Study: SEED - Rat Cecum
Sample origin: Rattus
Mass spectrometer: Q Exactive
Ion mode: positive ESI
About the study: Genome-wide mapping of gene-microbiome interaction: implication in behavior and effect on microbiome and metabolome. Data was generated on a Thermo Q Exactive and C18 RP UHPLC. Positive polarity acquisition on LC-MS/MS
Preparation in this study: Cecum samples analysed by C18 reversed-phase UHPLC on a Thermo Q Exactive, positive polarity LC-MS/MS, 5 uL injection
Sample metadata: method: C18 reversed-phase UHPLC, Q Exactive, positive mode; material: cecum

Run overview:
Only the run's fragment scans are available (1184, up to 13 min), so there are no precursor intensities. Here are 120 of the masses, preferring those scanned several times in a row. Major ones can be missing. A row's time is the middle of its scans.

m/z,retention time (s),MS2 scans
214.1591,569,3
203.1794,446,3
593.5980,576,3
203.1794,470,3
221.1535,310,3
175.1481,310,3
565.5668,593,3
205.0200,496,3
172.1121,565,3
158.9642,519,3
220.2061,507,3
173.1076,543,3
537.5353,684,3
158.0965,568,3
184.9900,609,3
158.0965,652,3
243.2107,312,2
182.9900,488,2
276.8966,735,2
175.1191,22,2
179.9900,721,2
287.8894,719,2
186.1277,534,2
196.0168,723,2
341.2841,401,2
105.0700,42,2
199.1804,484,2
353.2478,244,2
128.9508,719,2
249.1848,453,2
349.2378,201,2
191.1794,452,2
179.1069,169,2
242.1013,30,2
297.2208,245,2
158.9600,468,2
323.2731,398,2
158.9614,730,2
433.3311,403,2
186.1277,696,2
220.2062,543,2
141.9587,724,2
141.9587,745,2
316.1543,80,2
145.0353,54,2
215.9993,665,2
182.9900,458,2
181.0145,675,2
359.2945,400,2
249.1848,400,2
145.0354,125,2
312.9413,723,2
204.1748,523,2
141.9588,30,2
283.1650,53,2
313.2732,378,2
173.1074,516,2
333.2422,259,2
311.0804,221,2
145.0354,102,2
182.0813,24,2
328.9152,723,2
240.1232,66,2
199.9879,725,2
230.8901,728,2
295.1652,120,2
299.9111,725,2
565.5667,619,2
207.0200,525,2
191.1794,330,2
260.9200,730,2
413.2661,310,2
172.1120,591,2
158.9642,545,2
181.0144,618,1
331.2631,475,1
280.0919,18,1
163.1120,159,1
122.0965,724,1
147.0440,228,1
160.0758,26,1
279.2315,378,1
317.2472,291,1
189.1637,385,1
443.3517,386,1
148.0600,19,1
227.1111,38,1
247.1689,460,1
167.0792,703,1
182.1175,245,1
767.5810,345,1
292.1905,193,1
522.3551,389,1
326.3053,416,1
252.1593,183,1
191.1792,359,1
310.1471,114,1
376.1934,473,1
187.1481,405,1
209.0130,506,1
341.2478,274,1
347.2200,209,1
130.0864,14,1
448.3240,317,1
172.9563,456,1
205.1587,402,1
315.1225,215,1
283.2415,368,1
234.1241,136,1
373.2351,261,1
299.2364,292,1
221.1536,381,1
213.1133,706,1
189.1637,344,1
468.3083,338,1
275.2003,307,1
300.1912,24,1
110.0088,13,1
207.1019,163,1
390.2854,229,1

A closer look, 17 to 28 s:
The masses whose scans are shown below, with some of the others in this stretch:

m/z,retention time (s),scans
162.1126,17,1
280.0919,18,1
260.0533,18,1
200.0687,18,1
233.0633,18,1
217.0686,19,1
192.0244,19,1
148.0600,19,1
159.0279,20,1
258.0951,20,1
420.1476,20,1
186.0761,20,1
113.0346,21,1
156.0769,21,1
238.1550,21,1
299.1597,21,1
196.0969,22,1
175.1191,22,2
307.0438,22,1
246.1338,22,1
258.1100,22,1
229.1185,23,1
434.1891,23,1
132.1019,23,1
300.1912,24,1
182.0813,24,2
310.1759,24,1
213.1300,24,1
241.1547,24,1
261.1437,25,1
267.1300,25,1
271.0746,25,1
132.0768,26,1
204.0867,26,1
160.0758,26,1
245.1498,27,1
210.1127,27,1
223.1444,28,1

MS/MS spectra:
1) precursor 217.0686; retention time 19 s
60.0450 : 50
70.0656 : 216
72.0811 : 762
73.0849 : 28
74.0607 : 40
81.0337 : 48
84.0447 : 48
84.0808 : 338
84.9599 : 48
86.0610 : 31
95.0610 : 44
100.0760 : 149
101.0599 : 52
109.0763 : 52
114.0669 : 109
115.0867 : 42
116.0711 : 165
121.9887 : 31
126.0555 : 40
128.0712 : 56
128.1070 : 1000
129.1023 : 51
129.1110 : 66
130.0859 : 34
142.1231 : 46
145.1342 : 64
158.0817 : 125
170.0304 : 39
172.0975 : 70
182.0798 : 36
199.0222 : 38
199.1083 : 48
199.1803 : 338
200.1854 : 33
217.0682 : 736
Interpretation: Fragments with one fitting formula: 109.0763 C6H9N2+, 101.0599 C5H9O2+, 70.0656 C4H8N+. Commonly read as 70.0656 (proline immonium), though other structures fit.

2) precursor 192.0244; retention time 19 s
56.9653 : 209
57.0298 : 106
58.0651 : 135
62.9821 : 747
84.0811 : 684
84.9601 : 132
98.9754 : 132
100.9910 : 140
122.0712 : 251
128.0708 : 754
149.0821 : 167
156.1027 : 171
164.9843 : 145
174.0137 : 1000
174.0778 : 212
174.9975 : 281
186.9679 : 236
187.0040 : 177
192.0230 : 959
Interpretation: Losses from the precursor: NH3 to 174.9975, H2O to 174.0137, C5H7NO3 to 62.9821.

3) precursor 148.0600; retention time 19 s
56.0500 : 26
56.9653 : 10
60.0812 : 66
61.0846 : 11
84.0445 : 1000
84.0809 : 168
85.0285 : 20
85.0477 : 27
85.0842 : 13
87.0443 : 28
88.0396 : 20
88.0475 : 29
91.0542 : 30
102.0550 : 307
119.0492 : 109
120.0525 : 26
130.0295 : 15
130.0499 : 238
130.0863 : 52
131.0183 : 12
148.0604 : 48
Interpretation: [M+H]+, C5H9NO4, NC(CCC(=O)O)C(=O)O, glutamic acid [level 2]. Belongs to Organic acids and derivatives > Carboxylic acids and derivatives.
Peak assignments:
- 56.0500 C3H6N+
- 84.0445 C4H6NO+
- 85.0285 C4H5O2+
- 102.0550 C4H8NO2+
- 130.0499 C5H8NO3+
- 148.0604 C5H10NO4+ precursor

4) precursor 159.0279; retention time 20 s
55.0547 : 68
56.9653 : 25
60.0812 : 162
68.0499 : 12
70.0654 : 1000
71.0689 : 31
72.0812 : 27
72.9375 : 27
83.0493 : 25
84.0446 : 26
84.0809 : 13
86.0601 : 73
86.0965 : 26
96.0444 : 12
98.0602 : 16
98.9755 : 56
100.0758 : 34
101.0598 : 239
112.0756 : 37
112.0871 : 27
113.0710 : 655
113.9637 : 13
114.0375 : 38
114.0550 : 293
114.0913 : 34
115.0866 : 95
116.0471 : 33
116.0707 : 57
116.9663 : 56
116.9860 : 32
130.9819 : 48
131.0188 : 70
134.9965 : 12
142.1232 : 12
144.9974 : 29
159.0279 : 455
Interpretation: Tentative composition C5H4N4NaO+. May be an in-source fragment. Some main peaks are unassigned, so the spectrum may be mixed.

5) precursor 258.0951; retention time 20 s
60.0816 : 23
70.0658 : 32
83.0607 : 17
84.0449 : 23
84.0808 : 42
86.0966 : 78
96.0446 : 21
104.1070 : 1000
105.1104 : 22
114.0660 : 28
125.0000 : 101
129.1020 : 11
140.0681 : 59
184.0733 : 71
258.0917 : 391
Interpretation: Tentatively Methyl 2-acetamido-2-deoxy-glucopyranoside, COC1OC(CO)C(O)C(O)C1NC(C)=O or a related isomer (C9H17NO6, [M+Na]+). Another ion of the same compound would help confirm this.
Peak assignments:
- 84.0808 C5H10N+
- 86.0966 C5H12N+
- 104.1070 C5H14NO+
- 140.0681 C5H11NNaO2+
- 258.0917 C9H17NNaO6+ precursor

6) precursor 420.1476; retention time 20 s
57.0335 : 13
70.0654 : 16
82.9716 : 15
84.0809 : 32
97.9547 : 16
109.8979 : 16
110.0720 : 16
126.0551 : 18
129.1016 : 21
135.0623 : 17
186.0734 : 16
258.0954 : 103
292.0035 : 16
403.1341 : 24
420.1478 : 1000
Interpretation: Tentative composition C15H27NNaO11+. This scan alone may not settle the call.
Possible structures for C15H27NO11 [M+Na]+ (probability):
- 0.12 COC1OC(CO)C(O)C(OC2OC(CO)C(O)C(O)C2O)C1NC(C)=O
- 0.08 beta-Galp-(1->4)-GlcpNAc-OMe, COC1OC(CO)C(OC2OC(CO)C(O)C(O)C2O)C(O)C1NC(C)=O
- 0.05 COCC1OC(O)C(NC(C)=O)C(OC2OC(CO)C(O)C(O)C2O)C1O
- 0.04 C=C(N)COCC1OC(OC2(CO)OC(CO)C(O)C2O)C(O)C(O)C1O
- 0.71 none of these
Peak assignments:
- 57.0335 C3H5O+
- 70.0654 C4H8N+
- 84.0809 C5H10N+
- 126.0551 C6H8NO2+
- 186.0734 C6H13NNaO4+
- 258.0954 C9H17NNaO6+
- 420.1478 C15H27NNaO11+ precursor

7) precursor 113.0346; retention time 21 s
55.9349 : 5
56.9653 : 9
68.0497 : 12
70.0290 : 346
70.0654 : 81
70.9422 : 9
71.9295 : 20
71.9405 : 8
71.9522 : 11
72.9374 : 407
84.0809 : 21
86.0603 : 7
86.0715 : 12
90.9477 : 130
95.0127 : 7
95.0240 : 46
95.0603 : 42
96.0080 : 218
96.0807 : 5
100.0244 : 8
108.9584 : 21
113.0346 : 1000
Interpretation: [M+H]+ of C4H4N2O2, probably Uracil, O=c1cc[nH]c(=O)[nH]1.

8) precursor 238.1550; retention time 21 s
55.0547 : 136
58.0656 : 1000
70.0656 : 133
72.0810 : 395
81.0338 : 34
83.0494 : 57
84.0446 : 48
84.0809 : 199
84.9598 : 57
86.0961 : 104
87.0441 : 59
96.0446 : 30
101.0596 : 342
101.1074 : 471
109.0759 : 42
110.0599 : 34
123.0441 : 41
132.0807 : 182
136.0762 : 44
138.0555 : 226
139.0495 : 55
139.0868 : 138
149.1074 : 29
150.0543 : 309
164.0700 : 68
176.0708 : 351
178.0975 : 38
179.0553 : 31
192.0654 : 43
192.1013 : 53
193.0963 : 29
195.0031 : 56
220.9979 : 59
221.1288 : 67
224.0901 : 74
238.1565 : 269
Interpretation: Ion formula C12H20N3O2+; adduct and structure open.
Peak assignments:
- 55.0547 C4H7+
- 58.0656 C3H8N+
- 70.0656 C4H8N+
- 72.0810 C4H10N+
- 83.0494 C5H7O+
- 84.0446 C4H6NO+
- 84.0809 C5H10N+
- 86.0961 C5H12N+
- 87.0441 C4H7O2+
- 101.0596 C5H9O2+
- 101.1074 C5H13N2+
- 109.0759 C6H9N2+
- 123.0441 C7H7O2+
- 132.0807 C9H10N+
- 136.0762 C8H10NO+
- 138.0555 C7H8NO2+
- 139.0495 C6H7N2O2+
- 139.0868 C7H11N2O+
- 150.0543 C8H8NO2+
- 164.0700 C9H10NO2+
- 192.1013 C11H14NO2+
- 221.1288 C12H17N2O2+
- 238.1565 C12H20N3O2+ precursor

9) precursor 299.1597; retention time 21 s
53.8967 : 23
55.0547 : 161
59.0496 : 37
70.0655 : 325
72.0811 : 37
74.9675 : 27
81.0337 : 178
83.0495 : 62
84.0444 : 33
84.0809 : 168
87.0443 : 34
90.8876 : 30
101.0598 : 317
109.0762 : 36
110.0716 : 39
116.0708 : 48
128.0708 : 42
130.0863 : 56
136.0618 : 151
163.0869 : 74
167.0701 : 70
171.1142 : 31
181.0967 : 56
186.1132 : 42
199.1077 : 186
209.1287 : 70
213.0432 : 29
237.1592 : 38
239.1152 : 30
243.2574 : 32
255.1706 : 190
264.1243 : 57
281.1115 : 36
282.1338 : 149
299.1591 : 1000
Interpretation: Tentative composition C14H23N2O5+. This scan alone may not settle the call.
Peak assignments:
- 55.0547 C4H7+
- 59.0496 C3H7O+
- 70.0655 C4H8N+
- 72.0811 C4H10N+
- 81.0337 C5H5O+
- 83.0495 C5H7O+
- 84.0444 C4H6NO+
- 84.0809 C5H10N+
- 87.0443 C4H7O2+
- 101.0598 C5H9O2+
- 109.0762 C6H9N2+
- 116.0708 C5H10NO2+
- 128.0708 C6H10NO2+
- 130.0863 C6H12NO2+
- 163.0869 C9H11N2O+
- 167.0701 C9H11O3+
- 181.0967 C9H13N2O2+
- 186.1132 C9H16NO3+
- 199.1077 C9H15N2O3+
- 209.1287 C11H17N2O2+
- 237.1592 C13H21N2O2+
- 255.1706 C13H23N2O3+
- 282.1338 C14H20NO5+
- 299.1591 C14H23N2O5+ precursor

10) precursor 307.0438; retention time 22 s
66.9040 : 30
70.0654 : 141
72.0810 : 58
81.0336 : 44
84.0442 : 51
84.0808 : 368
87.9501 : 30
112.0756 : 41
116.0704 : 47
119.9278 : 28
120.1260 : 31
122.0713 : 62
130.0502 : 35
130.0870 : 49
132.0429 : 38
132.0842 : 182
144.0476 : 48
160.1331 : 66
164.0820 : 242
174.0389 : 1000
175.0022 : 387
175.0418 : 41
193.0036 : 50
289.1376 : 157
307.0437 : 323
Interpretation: [M+K]+ of C10H12N4O5; best candidate, uncertain: Inosine, O=c1nc[nH]c2c1ncn2C1OC(CO)C(O)C1O.
Peak assignments:
- 70.0654 C4H8N+
- 72.0810 C4H10N+
- 81.0336 C5H5O+
- 84.0442 C4H6NO+
- 84.0808 C5H10N+
- 112.0756 C6H10NO+
- 116.0704 C5H10NO2+
- 122.0713 C6H8N3+
- 164.0820 C8H10N3O+
- 174.0389 C6H8NO5+
- 307.0437 C10H12KN4O5+ precursor

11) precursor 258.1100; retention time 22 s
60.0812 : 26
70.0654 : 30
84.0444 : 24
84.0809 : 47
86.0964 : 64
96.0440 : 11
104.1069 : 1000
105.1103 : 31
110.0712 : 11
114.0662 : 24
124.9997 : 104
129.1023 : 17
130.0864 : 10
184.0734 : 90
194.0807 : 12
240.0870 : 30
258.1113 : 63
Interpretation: [M+H]+, C8H20NO6P, C[N+](C)(C)CCOP(=O)([O-])OCC(O)CO, Glycero-3-phosphocholine [level 2]. Belongs to Glycerophospholipids.
Peak assignments:
- 60.0812 C3H10N+
- 86.0964 C5H12N+
- 104.1069 C5H14NO+
- 124.9997 C2H6O4P+
- 184.0734 C5H15NO4P+
- 258.1113 C8H21NO6P+ precursor

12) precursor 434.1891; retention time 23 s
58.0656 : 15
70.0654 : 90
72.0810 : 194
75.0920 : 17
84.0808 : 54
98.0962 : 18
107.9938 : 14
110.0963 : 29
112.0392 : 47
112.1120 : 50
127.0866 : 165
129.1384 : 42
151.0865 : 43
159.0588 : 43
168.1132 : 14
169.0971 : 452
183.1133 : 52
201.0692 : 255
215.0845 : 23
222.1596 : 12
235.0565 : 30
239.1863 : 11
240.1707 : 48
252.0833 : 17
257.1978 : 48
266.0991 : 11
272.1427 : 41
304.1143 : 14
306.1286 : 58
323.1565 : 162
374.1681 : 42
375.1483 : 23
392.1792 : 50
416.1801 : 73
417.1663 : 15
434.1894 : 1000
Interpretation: Likely formula C17H31N5O4S2 ([M+H]+, ion C17H32N5O4S2+). Class: Carboxylic acids and derivatives.
Peak assignments:
- 70.0654 C4H8N+
- 72.0810 C4H10N+
- 84.0808 C5H10N+
- 110.0963 C7H12N+
- 112.0392 C5H6NO2+
- 112.1120 C7H14N+
- 127.0866 C6H11N2O+
- 129.1384 C7H17N2+
- 151.0865 C8H11N2O+
- 159.0588 C6H11N2OS+
- 169.0971 C8H13N2O2+
- 183.1133 C9H15N2O2+
- 215.0845 C9H15N2O2S+
- 235.0565 C8H15N2O2S2+
- 240.1707 C12H22N3O2+
- 257.1978 C12H25N4O2+
- 272.1427 C12H22N3O2S+
- 323.1565 C12H27N4O2S2+
- 374.1681 C15H28N5O2S2+
- 392.1792 C15H30N5O3S2+
- 434.1894 C17H32N5O4S2+ precursor

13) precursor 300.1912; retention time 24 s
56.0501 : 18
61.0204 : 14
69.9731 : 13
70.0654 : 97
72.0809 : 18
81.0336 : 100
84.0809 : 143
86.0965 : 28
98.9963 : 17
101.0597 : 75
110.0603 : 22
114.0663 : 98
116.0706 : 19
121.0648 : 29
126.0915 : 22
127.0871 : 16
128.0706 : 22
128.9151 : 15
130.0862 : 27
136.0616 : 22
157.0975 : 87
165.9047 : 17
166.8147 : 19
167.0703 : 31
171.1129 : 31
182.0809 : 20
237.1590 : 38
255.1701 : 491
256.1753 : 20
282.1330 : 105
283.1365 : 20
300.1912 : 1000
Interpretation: Tentative composition C14H26N3O4+. Another ion of the same compound would help confirm this.
Peak assignments:
- 70.0654 C4H8N+
- 81.0336 C5H5O+
- 84.0809 C5H10N+
- 86.0965 C5H12N+
- 101.0597 C5H9O2+
- 110.0603 C6H8NO+
- 114.0663 C4H8N3O+
- 121.0648 C8H9O+
- 126.0915 C7H12NO+
- 128.0706 C6H10NO2+
- 130.0862 C6H12NO2+
- 157.0975 C7H13N2O2+
- 167.0703 C9H11O3+
- 171.1129 C8H15N2O2+
- 182.0809 C9H12NO3+
- 237.1590 C13H21N2O2+
- 255.1701 C13H23N2O3+
- 300.1912 C14H26N3O4+ precursor

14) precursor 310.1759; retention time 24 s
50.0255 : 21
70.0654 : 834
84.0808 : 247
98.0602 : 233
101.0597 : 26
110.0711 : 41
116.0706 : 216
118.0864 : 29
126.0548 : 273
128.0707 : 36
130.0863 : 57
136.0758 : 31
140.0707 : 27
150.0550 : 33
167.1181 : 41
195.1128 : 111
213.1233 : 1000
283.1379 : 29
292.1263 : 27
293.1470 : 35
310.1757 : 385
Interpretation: [M+H]+ of C15H23N3O4; probably Pro-Pro-Pro, O=C(O)C1CCCN1C(=O)C1CCCN1C(=O)C1CCCN1 or a near isomer. Class: Polypeptides.
Peak assignments:
- 70.0654 C4H8N+
- 84.0808 C5H10N+
- 98.0602 C5H8NO+
- 110.0711 C5H8N3+
- 116.0706 C5H10NO2+
- 126.0548 C6H8NO2+
- 130.0863 C6H12NO2+
- 167.1181 C9H15N2O+
- 195.1128 C10H15N2O2+
- 213.1233 C10H17N2O3+
- 310.1757 C15H24N3O4+ precursor

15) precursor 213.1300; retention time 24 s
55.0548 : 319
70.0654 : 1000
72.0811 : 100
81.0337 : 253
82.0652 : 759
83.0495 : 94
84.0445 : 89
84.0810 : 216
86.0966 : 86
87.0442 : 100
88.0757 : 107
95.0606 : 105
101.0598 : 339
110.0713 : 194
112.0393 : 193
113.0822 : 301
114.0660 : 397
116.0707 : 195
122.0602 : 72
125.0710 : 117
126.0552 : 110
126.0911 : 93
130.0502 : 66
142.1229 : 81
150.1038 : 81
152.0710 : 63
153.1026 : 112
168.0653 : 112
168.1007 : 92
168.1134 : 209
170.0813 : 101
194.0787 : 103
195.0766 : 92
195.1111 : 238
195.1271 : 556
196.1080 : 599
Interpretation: Fragments with one fitting formula: 83.0495 C5H7O+, 81.0337 C5H5O+, 55.0548 C4H7+.

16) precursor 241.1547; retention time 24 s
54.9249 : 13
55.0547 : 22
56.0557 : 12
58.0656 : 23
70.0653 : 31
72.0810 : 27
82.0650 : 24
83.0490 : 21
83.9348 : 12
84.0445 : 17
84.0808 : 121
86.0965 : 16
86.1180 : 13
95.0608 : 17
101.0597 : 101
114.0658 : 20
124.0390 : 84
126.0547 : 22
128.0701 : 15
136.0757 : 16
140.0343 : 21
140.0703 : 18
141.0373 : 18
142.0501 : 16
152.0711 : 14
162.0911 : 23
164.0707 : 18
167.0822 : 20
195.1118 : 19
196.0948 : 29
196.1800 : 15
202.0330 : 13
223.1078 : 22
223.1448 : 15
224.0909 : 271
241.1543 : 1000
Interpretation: Tentative composition C12H21N2O3+. This scan alone may not settle the call.
Peak assignments:
- 55.0547 C4H7+
- 58.0656 C3H8N+
- 70.0653 C4H8N+
- 72.0810 C4H10N+
- 82.0650 C5H8N+
- 83.0490 C5H7O+
- 84.0445 C4H6NO+
- 84.0808 C5H10N+
- 86.0965 C5H12N+
- 95.0608 C5H7N2+
- 101.0597 C5H9O2+
- 124.0390 C6H6NO2+
- 126.0547 C6H8NO2+
- 128.0701 C6H10NO2+
- 136.0757 C8H10NO+
- 140.0343 C6H6NO3+
- 140.0703 C7H10NO2+
- 142.0501 C6H8NO3+
- 152.0711 C8H10NO2+
- 162.0911 C10H12NO+
- 164.0707 C9H10NO2+
- 167.0822 C8H11N2O2+
- 223.1448 C12H19N2O2+
- 241.1543 C12H21N2O3+ precursor

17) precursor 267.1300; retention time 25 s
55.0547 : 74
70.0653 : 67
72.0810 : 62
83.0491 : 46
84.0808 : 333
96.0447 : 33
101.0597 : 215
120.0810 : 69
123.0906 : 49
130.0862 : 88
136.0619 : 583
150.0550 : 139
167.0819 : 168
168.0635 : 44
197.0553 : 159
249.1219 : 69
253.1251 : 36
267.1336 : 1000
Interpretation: Fragments with one fitting formula: 136.0619 C5H6N5+, 130.0862 C6H12NO2+, 101.0597 C5H9O2+, 96.0447 C5H6NO+, 84.0808 C5H10N+, 83.0491 C5H7O+, 72.0810 C4H10N+, 70.0653 C4H8N+, 55.0547 C4H7+. Commonly read as 136.0619 (protonated adenine), 84.0808 (lysine or pipecolate immonium), though other structures fit.

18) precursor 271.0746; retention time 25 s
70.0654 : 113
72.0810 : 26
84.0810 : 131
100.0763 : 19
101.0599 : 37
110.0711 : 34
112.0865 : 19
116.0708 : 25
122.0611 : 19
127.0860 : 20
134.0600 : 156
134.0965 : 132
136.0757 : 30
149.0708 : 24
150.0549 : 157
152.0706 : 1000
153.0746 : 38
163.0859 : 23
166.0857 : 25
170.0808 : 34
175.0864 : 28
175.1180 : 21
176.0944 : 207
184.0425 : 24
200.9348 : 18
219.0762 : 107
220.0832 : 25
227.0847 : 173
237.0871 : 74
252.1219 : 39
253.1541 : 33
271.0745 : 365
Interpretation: Tentative composition C11H15N2O4S+.
Possible structures for C11H14N2O4S [M+H]+ (probability):
- 0.33 Cc1ncc(CO)c(C2NC(C(=O)O)CS2)c1O
- 0.67 none of these
Peak assignments:
- 70.0654 C4H8N+
- 84.0810 C5H10N+
- 134.0600 C8H8NO+
- 134.0965 C9H12N+
- 150.0549 C8H8NO2+
- 152.0706 C8H10NO2+
- 176.0944 C10H12N2O+•
- 219.0762 C11H11N2O3+
- 227.0847 C10H15N2O2S+
- 237.0871 C11H13N2O4+
- 271.0745 C11H15N2O4S+ precursor

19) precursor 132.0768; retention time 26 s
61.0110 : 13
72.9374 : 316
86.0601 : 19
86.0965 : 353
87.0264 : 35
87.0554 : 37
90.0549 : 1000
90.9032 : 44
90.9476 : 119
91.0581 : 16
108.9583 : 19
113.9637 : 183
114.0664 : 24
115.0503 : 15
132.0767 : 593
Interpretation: [M+H]+ of C4H9N3O2, probably Creatine, CN(CC(=O)O)C(=N)N. Class: Carboxylic acids and derivatives.
Possible structures for C4H9N3O2 [M+H]+ (probability):
- 0.87 Creatine, CN(CC(=O)O)C(=N)N
- 0.13 none of these
Peak assignments:
- 90.0549 C3H8NO2+
- 132.0767 C4H10N3O2+ precursor

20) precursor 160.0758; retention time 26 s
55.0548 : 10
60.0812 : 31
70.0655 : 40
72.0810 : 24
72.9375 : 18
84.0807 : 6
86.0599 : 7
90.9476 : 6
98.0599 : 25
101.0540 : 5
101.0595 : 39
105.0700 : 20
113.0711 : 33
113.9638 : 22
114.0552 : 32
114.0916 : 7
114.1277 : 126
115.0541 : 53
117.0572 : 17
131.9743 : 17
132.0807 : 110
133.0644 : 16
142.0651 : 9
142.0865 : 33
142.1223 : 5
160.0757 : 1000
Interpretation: Likely formula C10H9NO ([M+H]+, ion C10H10NO+).

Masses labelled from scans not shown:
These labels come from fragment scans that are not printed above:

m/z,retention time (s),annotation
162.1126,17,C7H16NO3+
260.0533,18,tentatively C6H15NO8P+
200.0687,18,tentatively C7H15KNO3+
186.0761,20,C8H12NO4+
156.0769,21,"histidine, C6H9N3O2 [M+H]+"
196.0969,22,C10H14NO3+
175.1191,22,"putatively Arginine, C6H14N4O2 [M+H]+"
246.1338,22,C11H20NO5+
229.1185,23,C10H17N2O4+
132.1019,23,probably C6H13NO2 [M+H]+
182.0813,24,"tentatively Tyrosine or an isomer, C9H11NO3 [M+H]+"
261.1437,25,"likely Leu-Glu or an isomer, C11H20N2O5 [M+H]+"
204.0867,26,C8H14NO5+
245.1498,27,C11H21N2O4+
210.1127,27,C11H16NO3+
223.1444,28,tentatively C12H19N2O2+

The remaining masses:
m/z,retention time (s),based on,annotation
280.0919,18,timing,probably [M+Na]+ of the molecule that gives 258.1100 (putatively Glycero-3-phosphocholine)
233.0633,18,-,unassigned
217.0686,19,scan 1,unassigned
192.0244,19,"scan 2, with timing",probably [M+2Na-H]+ of the molecule that gives 148.0600 (putatively glutamic acid)
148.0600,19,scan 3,"putatively glutamic acid, C5H9NO4 [M+H]+"
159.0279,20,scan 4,tentatively C5H4N4NaO+ (the spectrum may be mixed)
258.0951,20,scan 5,"tentatively Methyl 2-acetamido-2-deoxy-glucopyranoside or an isomer, C9H17NO6 [M+Na]+"
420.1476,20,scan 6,tentatively C15H27NNaO11+
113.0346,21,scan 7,"likely Uracil, C4H4N2O2 [M+H]+"
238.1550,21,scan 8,C12H20N3O2+
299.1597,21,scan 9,tentatively C14H23N2O5+
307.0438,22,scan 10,"tentatively Inosine, C10H12N4O5 [M+K]+"
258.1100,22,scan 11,"putatively Glycero-3-phosphocholine, C8H20NO6P [M+H]+"
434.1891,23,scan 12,probably C17H31N5O4S2 [M+H]+
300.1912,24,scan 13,tentatively C14H26N3O4+
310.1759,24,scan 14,"likely Pro-Pro-Pro or an isomer, C15H23N3O4 [M+H]+"
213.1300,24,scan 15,unassigned
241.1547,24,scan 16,tentatively C12H21N2O3+
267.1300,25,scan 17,unassigned
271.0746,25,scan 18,tentatively C11H15N2O4S+
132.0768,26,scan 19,"likely Creatine, C4H9N3O2 [M+H]+"
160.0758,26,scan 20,probably C10H9NO [M+H]+

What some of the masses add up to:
- At 19 s, 2 masses probably come from one molecule, putatively glutamic acid (C5H9NO4): 148.0600 [M+H]+ and 192.0244 [M+2Na-H]+.
- At 22 s, 2 masses probably come from one molecule, putatively Glycero-3-phosphocholine (C8H20NO6P): 258.1100 [M+H]+ and 280.0919 [M+Na]+.